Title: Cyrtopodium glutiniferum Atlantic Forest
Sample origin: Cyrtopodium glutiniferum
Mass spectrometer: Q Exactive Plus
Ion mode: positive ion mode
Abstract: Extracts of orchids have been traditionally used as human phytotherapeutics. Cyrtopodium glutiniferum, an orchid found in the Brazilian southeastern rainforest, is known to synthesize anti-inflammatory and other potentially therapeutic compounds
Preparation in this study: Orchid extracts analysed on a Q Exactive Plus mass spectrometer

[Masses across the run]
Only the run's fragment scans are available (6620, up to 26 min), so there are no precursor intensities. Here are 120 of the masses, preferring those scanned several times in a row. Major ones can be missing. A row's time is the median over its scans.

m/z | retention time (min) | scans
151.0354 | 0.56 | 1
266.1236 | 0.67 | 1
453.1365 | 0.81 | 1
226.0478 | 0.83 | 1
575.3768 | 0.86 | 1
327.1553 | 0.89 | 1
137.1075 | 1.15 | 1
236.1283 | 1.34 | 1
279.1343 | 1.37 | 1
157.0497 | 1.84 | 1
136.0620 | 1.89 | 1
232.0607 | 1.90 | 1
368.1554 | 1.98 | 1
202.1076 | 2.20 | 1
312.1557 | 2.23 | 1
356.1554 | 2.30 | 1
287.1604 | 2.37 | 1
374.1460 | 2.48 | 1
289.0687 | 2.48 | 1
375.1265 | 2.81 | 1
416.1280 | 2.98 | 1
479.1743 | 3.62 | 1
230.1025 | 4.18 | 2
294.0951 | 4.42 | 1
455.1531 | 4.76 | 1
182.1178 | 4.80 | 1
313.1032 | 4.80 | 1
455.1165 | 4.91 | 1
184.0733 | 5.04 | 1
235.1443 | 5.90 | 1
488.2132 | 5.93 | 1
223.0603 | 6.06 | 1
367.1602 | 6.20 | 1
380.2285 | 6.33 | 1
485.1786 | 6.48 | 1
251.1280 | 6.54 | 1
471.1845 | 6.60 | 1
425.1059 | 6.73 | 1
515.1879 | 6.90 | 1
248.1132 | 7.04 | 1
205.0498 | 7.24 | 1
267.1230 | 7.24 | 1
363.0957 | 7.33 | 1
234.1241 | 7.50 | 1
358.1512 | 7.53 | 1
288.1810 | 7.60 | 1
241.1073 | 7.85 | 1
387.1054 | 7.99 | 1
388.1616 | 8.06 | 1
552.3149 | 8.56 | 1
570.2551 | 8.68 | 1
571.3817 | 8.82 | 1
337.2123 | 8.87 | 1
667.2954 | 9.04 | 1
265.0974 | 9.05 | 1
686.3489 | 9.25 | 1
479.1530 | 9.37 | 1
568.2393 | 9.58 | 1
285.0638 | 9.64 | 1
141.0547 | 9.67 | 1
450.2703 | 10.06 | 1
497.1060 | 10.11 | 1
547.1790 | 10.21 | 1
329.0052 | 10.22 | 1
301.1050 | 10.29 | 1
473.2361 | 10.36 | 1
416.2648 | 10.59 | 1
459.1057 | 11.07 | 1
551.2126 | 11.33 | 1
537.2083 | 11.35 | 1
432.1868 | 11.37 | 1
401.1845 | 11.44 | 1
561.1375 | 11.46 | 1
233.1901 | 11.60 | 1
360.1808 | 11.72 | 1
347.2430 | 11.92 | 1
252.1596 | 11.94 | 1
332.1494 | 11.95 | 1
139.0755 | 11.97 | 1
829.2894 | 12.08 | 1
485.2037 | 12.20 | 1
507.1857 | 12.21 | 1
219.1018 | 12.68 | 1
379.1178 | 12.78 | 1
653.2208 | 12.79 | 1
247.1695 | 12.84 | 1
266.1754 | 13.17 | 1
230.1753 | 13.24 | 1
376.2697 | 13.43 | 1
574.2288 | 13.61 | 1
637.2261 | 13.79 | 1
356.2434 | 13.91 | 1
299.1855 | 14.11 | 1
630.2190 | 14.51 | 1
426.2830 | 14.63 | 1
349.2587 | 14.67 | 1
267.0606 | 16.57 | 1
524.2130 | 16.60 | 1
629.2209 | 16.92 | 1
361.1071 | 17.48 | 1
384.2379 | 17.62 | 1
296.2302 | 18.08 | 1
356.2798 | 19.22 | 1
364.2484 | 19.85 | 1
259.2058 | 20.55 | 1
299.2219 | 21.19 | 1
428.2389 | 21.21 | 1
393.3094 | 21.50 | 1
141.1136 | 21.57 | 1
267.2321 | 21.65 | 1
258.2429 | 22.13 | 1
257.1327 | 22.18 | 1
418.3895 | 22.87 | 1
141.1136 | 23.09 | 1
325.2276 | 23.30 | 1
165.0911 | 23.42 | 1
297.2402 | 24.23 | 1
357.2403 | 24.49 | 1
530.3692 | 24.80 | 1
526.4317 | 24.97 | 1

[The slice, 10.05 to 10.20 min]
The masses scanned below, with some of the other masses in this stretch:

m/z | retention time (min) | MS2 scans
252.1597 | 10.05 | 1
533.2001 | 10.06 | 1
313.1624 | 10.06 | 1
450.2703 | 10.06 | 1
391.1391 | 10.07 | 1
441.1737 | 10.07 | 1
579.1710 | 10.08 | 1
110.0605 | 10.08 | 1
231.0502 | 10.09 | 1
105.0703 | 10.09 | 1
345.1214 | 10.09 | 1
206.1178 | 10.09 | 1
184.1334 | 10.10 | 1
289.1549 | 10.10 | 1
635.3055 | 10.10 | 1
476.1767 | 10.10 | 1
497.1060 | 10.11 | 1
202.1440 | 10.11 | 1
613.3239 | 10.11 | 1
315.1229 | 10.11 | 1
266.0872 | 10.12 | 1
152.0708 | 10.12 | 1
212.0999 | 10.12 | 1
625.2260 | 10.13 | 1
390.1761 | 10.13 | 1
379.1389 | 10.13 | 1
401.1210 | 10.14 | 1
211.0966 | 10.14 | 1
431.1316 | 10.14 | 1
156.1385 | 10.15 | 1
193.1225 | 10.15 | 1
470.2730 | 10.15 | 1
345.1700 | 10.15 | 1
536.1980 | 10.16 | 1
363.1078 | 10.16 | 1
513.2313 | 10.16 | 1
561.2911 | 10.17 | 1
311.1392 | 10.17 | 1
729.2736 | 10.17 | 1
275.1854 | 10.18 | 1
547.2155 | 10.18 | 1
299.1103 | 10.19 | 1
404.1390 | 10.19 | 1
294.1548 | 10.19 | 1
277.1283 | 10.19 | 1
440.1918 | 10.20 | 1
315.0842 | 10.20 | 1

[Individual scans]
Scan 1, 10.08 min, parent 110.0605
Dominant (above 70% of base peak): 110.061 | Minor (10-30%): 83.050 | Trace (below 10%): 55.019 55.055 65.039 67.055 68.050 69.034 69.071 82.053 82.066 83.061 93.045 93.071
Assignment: C6H8NO+; most likely C6H7NO as [M+H]+. No structure assigned. Estimated probability 0.71.
Peaks:
110.061 precursor
83.050 C5H7O+ (loss of HCN)
82.066 C5H8N+ (loss of CO)
69.034 C4H5O+ (loss of C2H3N)
68.050 C4H6N+ (loss of C2H2O)
67.055 C5H7+ (loss of HNCO)
65.039 C5H5+ (loss of CH3NO)
55.055 C4H7+ (loss of C2HNO)
55.019 C3H3O+ (loss of C3H5N)

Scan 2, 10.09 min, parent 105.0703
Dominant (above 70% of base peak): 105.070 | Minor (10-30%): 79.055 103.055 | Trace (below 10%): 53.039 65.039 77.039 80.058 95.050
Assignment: Composition C8H9+; not identified further. Estimated probability 1.00.
Peaks:
105.070 precursor
79.055 C6H7+ (loss of C2H2)
77.039 C6H5+ (loss of C2H4)
53.039 C4H5+ (loss of C4H4)

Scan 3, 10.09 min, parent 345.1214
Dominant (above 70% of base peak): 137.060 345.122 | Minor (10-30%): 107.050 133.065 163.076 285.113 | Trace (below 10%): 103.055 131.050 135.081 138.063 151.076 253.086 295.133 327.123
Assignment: Fragments with one fitting formula: 135.081 C9H11O+, 107.050 C7H7O+, 103.055 C8H7+. Formula candidates: C14H22N2O6P+, score 0.33. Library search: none.

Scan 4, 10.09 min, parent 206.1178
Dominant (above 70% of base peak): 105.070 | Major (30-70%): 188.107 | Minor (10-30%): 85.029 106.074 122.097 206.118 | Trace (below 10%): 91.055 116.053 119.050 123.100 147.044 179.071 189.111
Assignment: C12H16NO2+; most likely C12H15NO2 as [M+H]+. No structure assigned. Estimated probability 0.84.
Peaks:
206.118 precursor
188.107 C12H14NO+ (loss of H2O)
122.097 C8H12N+ (loss of C4H4O2)
105.070 C8H9+ (loss of C4H7NO2)
85.029 C4H5O2+ (loss of C8H11N)
Chance of each structure for C12H15NO2 [M+H]+:
4-oxo-N-(2-phenylethyl)butanamide, O=CCCC(=O)NCCc1ccccc1, p=47%
none of these, p=53%

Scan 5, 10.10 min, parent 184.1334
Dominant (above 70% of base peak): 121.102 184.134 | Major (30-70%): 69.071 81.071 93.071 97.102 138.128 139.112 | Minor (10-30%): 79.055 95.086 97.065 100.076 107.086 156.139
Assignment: Composition C10H18NO2+; not identified further. Estimated probability 1.00.
Peaks:
184.134 precursor
156.139 C9H18NO+ (loss of CO)
139.112 C9H15O+ (loss of CH3NO)
138.128 C9H16N+ (loss of CH2O2)
121.102 C9H13+ (loss of CH5NO2)
107.086 C8H11+ (loss of C2H7NO2)
100.076 C5H10NO+ (loss of C5H8O)
97.102 C7H13+ (loss of C3H5NO2)
97.065 C6H9O+ (loss of C4H9NO)
95.086 C7H11+ (loss of C3H7NO2)
93.071 C7H9+ (loss of C3H9NO2)
81.071 C6H9+ (loss of C4H9NO2)
79.055 C6H7+ (loss of C4H11NO2)
69.071 C5H9+ (loss of C5H9NO2)

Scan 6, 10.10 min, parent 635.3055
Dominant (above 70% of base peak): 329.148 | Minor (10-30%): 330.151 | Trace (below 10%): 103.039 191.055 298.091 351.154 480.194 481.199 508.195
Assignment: Formula candidates: C32H44N4NaO8+, score 0.11. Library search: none.

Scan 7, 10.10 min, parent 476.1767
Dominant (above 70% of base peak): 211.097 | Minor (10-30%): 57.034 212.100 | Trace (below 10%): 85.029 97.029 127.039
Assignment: C20H30NO12+; most likely C20H26O12 as [M+NH4]+. No structure assigned. Estimated probability 1.00. Class: Organooxygen compounds.
Peaks:
211.097 C11H15O4+
85.029 C4H5O2+
57.034 C3H5O+
Chance of each structure for C20H26O12 [M+NH4]+:
CCC(=O)c1cc(OC)c(OC2OC(COC(=O)CC(=O)O)C(O)C(O)C2O)c(OC)c1 (in silico), p=16%
none of these, p=84%

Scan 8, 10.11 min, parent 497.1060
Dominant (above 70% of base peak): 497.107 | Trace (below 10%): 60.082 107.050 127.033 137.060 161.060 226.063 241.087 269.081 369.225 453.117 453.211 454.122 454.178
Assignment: Elutes with scan 7, and together they fit one molecule, C20H26O12, as [M+NH4]+ there and [M+K]+ here. The ion is then C20H26KO12+.
Peaks:
497.107 precursor
453.117 C19H26KO10+ (loss of CO2)
269.081 C16H13O4+
241.087 C15H13O3+
226.063 C14H10O3+•
161.060 C10H9O2+
137.060 C8H9O2+
107.050 C7H7O+

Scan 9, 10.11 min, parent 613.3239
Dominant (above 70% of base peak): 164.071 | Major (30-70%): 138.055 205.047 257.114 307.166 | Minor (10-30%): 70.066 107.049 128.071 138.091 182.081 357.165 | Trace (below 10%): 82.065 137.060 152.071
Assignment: Possibly a dimer of the ion at 307.166. Fragments with one fitting formula: 152.071 C8H10NO2+, 138.091 C8H12NO+, 138.055 C7H8NO2+, 128.071 C6H10NO2+, 107.049 C7H7O+, 82.065 C5H8N+, 70.066 C4H8N+. No confident formula. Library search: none.

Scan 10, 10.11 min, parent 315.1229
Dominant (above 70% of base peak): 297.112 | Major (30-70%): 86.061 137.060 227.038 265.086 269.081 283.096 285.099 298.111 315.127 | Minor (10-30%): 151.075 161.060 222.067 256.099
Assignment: Losses from the precursor: H2O to 297.112, C2H6O to 269.081. Fragments with one fitting formula: 86.061 C4H8NO+. No confident formula. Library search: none.

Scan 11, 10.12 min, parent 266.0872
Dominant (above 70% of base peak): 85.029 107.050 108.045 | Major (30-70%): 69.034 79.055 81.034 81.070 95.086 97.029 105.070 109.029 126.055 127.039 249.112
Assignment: Best ion formula, uncertain: C9H16NO8+. Estimated probability 0.82.
Peaks:
127.039 C6H7O3+ (loss of C3H9NO5)
126.055 C6H8NO2+ (loss of C3H8O6)
109.029 C6H5O2+
108.045 C6H6NO+
107.050 C7H7O+
105.070 C8H9+
97.029 C5H5O2+ (loss of C4H11NO6)
95.086 C7H11+ (loss of C2H5NO8)
85.029 C4H5O2+ (loss of C5H11NO6)
81.070 C6H9+ (loss of C3H7NO8)
81.034 C5H5O+ (loss of C4H11NO7)
79.055 C6H7+ (loss of C3H9NO8)
69.034 C4H5O+ (loss of C5H11NO7)

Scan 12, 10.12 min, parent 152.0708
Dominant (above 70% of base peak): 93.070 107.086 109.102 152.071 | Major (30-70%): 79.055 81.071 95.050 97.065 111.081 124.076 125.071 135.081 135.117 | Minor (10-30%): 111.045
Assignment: Composition C8H10NO2+; not identified further. Estimated probability 0.99.
Peaks:
152.071 precursor
124.076 C7H10NO+ (loss of CO)
111.045 C6H7O2+ (loss of C2H3N)
97.065 C6H9O+ (loss of C2HNO)
95.050 C6H7O+ (loss of C2H3NO)
93.070 C7H9+ (loss of CHNO2)
81.071 C6H9+ (loss of C2HNO2)
79.055 C6H7+ (loss of C2H3NO2)

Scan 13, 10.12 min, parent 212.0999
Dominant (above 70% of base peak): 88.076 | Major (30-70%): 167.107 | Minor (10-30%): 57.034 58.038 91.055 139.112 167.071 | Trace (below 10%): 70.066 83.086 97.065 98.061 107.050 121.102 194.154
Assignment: Best ion formula, uncertain: C11H15O4+. The selected precursor is its M+1 isotope peak. Estimated probability 0.68.

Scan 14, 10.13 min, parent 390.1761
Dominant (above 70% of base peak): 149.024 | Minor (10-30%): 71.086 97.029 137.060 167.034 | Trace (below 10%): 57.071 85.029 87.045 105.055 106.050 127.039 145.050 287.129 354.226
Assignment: C17H28NO9+; most likely C17H24O9 as [M+NH4]+. No structure assigned. Estimated probability 0.76.
Peaks:
167.034 C8H7O4+
149.024 C8H5O3+
145.050 C6H9O4+
137.060 C8H9O2+
127.039 C6H7O3+
105.055 C4H9O3+
97.029 C5H5O2+
87.045 C4H7O2+
85.029 C4H5O2+
71.086 C5H11+
57.071 C4H9+

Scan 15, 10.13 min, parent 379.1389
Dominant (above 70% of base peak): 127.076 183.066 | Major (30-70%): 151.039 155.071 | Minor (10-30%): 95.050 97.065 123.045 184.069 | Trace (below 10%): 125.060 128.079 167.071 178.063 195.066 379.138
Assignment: C19H23O8+; most likely C19H22O8 as [M+H]+. No structure assigned. Estimated probability 0.77.
Peaks:
379.138 precursor
195.066 C10H11O4+ (loss of C9H12O4)
183.066 C9H11O4+ (loss of C10H12O4)
167.071 C9H11O3+
155.071 C8H11O3+
151.039 C8H7O3+
127.076 C7H11O2+
125.060 C7H9O2+
123.045 C7H7O2+
97.065 C6H9O+
95.050 C6H7O+
Chance of each structure for C19H24O9 [M+H-H2O]+:
COc1cc(C(O)C(CO)Oc2c(OC)cc(CO)cc2OC)cc(O)c1O (in silico), p=10%
none of these, p=90%

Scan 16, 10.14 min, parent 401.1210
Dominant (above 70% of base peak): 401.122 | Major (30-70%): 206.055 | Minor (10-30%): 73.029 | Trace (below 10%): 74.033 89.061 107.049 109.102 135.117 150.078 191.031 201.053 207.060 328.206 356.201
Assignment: Elutes with scan 15, and the two masses fit one molecule, C19H22O8, as [M+H]+ there and [M+Na]+ here. That would make the ion C19H22NaO8+.
Peaks:
401.122 precursor
206.055 C9H11NaO4+•
191.031 C8H8NaO4+
135.117 C10H15+
89.061 C4H9O2+
73.029 C3H5O2+
Chance of each structure for C19H22O8 [M+Na]+:
COc1cc(CO)cc(OC)c1OC(CO)C(O)c1ccc2c(c1)OCO2 (in silico), p=6%
COc1cc(C(=O)C(CO)Oc2c(OC)cc(CO)cc2OC)ccc1O (in silico), p=5%
none of these, p=89%

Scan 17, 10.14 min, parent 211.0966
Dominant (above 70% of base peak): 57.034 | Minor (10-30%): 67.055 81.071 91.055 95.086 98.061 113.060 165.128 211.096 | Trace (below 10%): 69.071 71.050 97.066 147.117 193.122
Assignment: Composition C11H15O4+; not identified further. Estimated probability 1.00.
Peaks:
211.096 precursor
113.060 C6H9O2+ (loss of C5H6O2)
97.066 C6H9O+ (loss of C5H6O3)
95.086 C7H11+ (loss of C4H4O4)
91.055 C7H7+ (loss of C4H8O4)
81.071 C6H9+ (loss of C5H6O4)
71.050 C4H7O+ (loss of C7H8O3)
69.071 C5H9+ (loss of C6H6O4)
67.055 C5H7+ (loss of C6H8O4)
57.034 C3H5O+ (loss of C8H10O3)

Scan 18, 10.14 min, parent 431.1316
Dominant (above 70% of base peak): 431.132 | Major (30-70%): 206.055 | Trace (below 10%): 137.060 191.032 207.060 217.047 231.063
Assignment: C20H24NaO9+; most likely C20H24O9 as [M+Na]+. No structure assigned. Estimated probability 0.99.
Peaks:
431.132 precursor
206.055 C9H11NaO4+•
191.032 C8H8NaO4+
Chance of each structure for C20H24O9 [M+Na]+:
COc1cc(C(=O)C(CO)Oc2c(OC)cc(CO)cc2OC)cc(OC)c1O (in silico), p=14%
none of these, p=86%

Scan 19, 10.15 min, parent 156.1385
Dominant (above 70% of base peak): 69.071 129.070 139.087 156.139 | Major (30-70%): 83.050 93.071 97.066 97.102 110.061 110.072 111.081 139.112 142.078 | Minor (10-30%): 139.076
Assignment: Composition C9H18NO+; not identified further. Estimated probability 0.94.
Peaks:
156.139 precursor
139.112 C9H15O+ (loss of NH3)
111.081 C7H11O+ (loss of C2H7N)
97.102 C7H13+ (loss of C2H5NO)
97.066 C6H9O+ (loss of C3H9N)
93.071 C7H9+
83.050 C5H7O+ (loss of C4H11N)
69.071 C5H9+ (loss of C4H9NO)

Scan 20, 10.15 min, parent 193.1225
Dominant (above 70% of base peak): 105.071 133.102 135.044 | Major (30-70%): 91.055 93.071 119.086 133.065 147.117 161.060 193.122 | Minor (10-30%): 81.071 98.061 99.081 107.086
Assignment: Composition C12H17O2+; not identified further. Estimated probability 0.99.
Peaks:
193.122 precursor
147.117 C11H15+ (loss of CH2O2)
135.044 C8H7O2+ (loss of C4H10)
133.102 C10H13+ (loss of C2H4O2)
133.065 C9H9O+ (loss of C3H8O)
119.086 C9H11+ (loss of C3H6O2)
107.086 C8H11+ (loss of C4H6O2)
105.071 C8H9+ (loss of C4H8O2)
99.081 C6H11O+ (loss of C6H6O)
93.071 C7H9+ (loss of C5H8O2)
91.055 C7H7+ (loss of C5H10O2)
81.071 C6H9+ (loss of C6H8O2)

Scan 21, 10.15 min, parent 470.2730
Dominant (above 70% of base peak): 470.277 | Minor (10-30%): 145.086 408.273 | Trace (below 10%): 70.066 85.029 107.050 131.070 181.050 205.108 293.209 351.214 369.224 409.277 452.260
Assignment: C22H41NNaO8+; most likely C22H41NO8 as [M+Na]+. No structure assigned. Estimated probability 0.81.
Peaks:
470.277 precursor
408.273 C21H39NNaO5+ (loss of CH2O3)
205.108 C9H17O5+
181.050 C9H9O4+
145.086 C7H13O3+
131.070 C6H11O3+
107.050 C7H7O+
85.029 C4H5O2+
70.066 C4H8N+

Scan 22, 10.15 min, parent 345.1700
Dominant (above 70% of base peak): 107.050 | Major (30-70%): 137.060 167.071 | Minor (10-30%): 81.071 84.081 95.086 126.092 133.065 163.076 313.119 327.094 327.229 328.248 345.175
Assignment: Fragments with one fitting formula: 133.065 C9H9O+, 126.092 C7H12NO+, 107.050 C7H7O+, 95.086 C7H11+, 84.081 C5H10N+, 81.071 C6H9+. No confident formula. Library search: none.

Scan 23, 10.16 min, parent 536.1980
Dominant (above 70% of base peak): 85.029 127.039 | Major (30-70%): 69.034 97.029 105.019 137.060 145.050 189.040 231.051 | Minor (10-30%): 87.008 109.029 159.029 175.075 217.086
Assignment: Composition C22H34NO14+; not identified further. Estimated probability 1.00. Class: Organooxygen compounds.
Peaks:
231.051 C9H11O7+
189.040 C7H9O6+
175.075 C11H11O2+
159.029 C6H7O5+
145.050 C6H9O4+
137.060 C8H9O2+
127.039 C6H7O3+
109.029 C6H5O2+
105.019 C3H5O4+
97.029 C5H5O2+
87.008 C3H3O3+
85.029 C4H5O2+
69.034 C4H5O+

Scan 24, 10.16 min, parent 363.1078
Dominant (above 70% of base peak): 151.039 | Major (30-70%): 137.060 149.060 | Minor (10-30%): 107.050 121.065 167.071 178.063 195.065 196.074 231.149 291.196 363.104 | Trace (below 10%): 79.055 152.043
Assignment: C18H19O8+; most likely C18H18O8 as [M+H]+. No structure assigned. Estimated probability 0.85.
Peaks:
196.074 C10H12O4+•
195.065 C10H11O4+ (loss of C8H8O4)
178.063 C10H10O3+•
167.071 C9H11O3+ (loss of C9H8O5)
151.039 C8H7O3+
149.060 C9H9O2+
137.060 C8H9O2+
121.065 C8H9O+
107.050 C7H7O+
79.055 C6H7+
Chance of each structure for C18H18O8 [M+H]+:
COc1cc(C(=O)C(CO)Oc2ccc(C(=O)O)cc2OC)ccc1O (in silico), p=18%
none of these, p=82%

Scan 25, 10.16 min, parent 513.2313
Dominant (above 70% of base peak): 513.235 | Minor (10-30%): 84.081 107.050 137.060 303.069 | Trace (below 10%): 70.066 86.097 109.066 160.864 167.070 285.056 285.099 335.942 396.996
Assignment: Fragments with one fitting formula: 137.060 C8H9O2+, 109.066 C7H9O+, 107.050 C7H7O+, 86.097 C5H12N+, 84.081 C5H10N+, 70.066 C4H8N+. No confident formula. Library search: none.

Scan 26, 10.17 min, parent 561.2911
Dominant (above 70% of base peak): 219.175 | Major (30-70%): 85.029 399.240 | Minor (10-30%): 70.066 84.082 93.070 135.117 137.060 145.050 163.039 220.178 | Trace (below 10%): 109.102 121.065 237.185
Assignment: Losses from the precursor: C6H10O5 to 399.240. Fragments with one fitting formula: 145.050 C6H9O4+, 121.065 C8H9O+, 109.102 C8H13+, 93.070 C7H9+, 85.029 C4H5O2+, 84.082 C5H10N+, 70.066 C4H8N+. No confident formula. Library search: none.

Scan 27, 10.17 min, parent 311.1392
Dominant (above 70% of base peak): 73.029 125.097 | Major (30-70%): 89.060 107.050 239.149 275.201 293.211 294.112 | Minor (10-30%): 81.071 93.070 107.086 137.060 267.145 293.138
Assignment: Fragments with one fitting formula: 125.097 C8H13O+, 107.086 C8H11+, 107.050 C7H7O+, 93.070 C7H9+, 89.060 C4H9O2+. No confident formula. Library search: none.

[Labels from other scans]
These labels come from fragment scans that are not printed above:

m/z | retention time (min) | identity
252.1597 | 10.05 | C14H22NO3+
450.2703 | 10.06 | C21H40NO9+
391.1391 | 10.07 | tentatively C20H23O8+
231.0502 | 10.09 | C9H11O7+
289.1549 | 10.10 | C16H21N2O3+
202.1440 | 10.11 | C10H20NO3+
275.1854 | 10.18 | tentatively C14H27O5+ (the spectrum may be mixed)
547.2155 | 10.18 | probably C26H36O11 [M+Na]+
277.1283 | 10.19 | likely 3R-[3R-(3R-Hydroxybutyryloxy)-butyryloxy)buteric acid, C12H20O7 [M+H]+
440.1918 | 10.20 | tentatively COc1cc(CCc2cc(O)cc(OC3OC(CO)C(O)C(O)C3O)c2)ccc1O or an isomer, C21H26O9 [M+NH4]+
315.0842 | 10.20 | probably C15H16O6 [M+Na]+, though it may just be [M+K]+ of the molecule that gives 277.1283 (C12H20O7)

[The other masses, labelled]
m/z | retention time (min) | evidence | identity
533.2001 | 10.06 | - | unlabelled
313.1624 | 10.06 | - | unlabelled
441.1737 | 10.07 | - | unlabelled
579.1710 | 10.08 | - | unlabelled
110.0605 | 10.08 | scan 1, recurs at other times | probably C6H7NO [M+H]+ (perhaps background, or a peak's tail)
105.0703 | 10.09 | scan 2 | C8H9+
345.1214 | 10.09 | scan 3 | unlabelled
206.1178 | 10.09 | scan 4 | probably C12H15NO2 [M+H]+
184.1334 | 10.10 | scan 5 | C10H18NO2+
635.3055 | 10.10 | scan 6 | unlabelled
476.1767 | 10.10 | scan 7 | probably C20H26O12 [M+NH4]+
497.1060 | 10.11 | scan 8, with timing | probably [M+K]+ of the molecule that gives 476.1767 (C20H26O12)
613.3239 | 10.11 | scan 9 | unlabelled
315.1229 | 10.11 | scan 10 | unlabelled
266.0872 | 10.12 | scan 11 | tentatively C9H16NO8+
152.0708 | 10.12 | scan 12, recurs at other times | C8H10NO2+ (perhaps background, or a peak's tail)
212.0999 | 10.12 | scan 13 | perhaps an isotope peak of C11H15O4+
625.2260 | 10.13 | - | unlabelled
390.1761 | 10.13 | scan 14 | probably C17H24O9 [M+NH4]+
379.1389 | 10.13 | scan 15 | probably C19H22O8 [M+H]+
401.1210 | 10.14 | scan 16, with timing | probably [M+Na]+ of the molecule that gives 379.1389 (C19H22O8)
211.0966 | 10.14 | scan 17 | C11H15O4+
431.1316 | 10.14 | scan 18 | probably C20H24O9 [M+Na]+
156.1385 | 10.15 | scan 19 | C9H18NO+
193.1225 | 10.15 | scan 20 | C12H17O2+
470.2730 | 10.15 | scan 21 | probably C22H41NO8 [M+Na]+
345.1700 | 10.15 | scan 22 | unlabelled
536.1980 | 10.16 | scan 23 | C22H34NO14+
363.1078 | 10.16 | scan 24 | probably C18H18O8 [M+H]+
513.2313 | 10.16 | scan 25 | unlabelled
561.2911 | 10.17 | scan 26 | unlabelled
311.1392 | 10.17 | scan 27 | unlabelled
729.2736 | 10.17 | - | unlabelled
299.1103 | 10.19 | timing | probably [M+Na]+ of the molecule that gives 277.1283 (C12H20O7)
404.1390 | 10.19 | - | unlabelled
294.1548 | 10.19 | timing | probably [M+NH4]+ of the molecule that gives 277.1283 (C12H20O7)

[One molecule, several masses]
- At 10.10 min, 2 masses probably come from one molecule, C20H26O12: 476.1767 [M+NH4]+ and 497.1060 [M+K]+.
- At 10.13 min, 2 masses probably come from one molecule, C19H22O8: 379.1389 [M+H]+ and 401.1210 [M+Na]+.
- At 10.19 min, 3 masses probably come from one molecule, likely 3R-[3R-(3R-Hydroxybutyryloxy)-butyryloxy)buteric acid (C12H20O7): 277.1283 [M+H]+, 299.1103 [M+Na]+ and 294.1548 [M+NH4]+.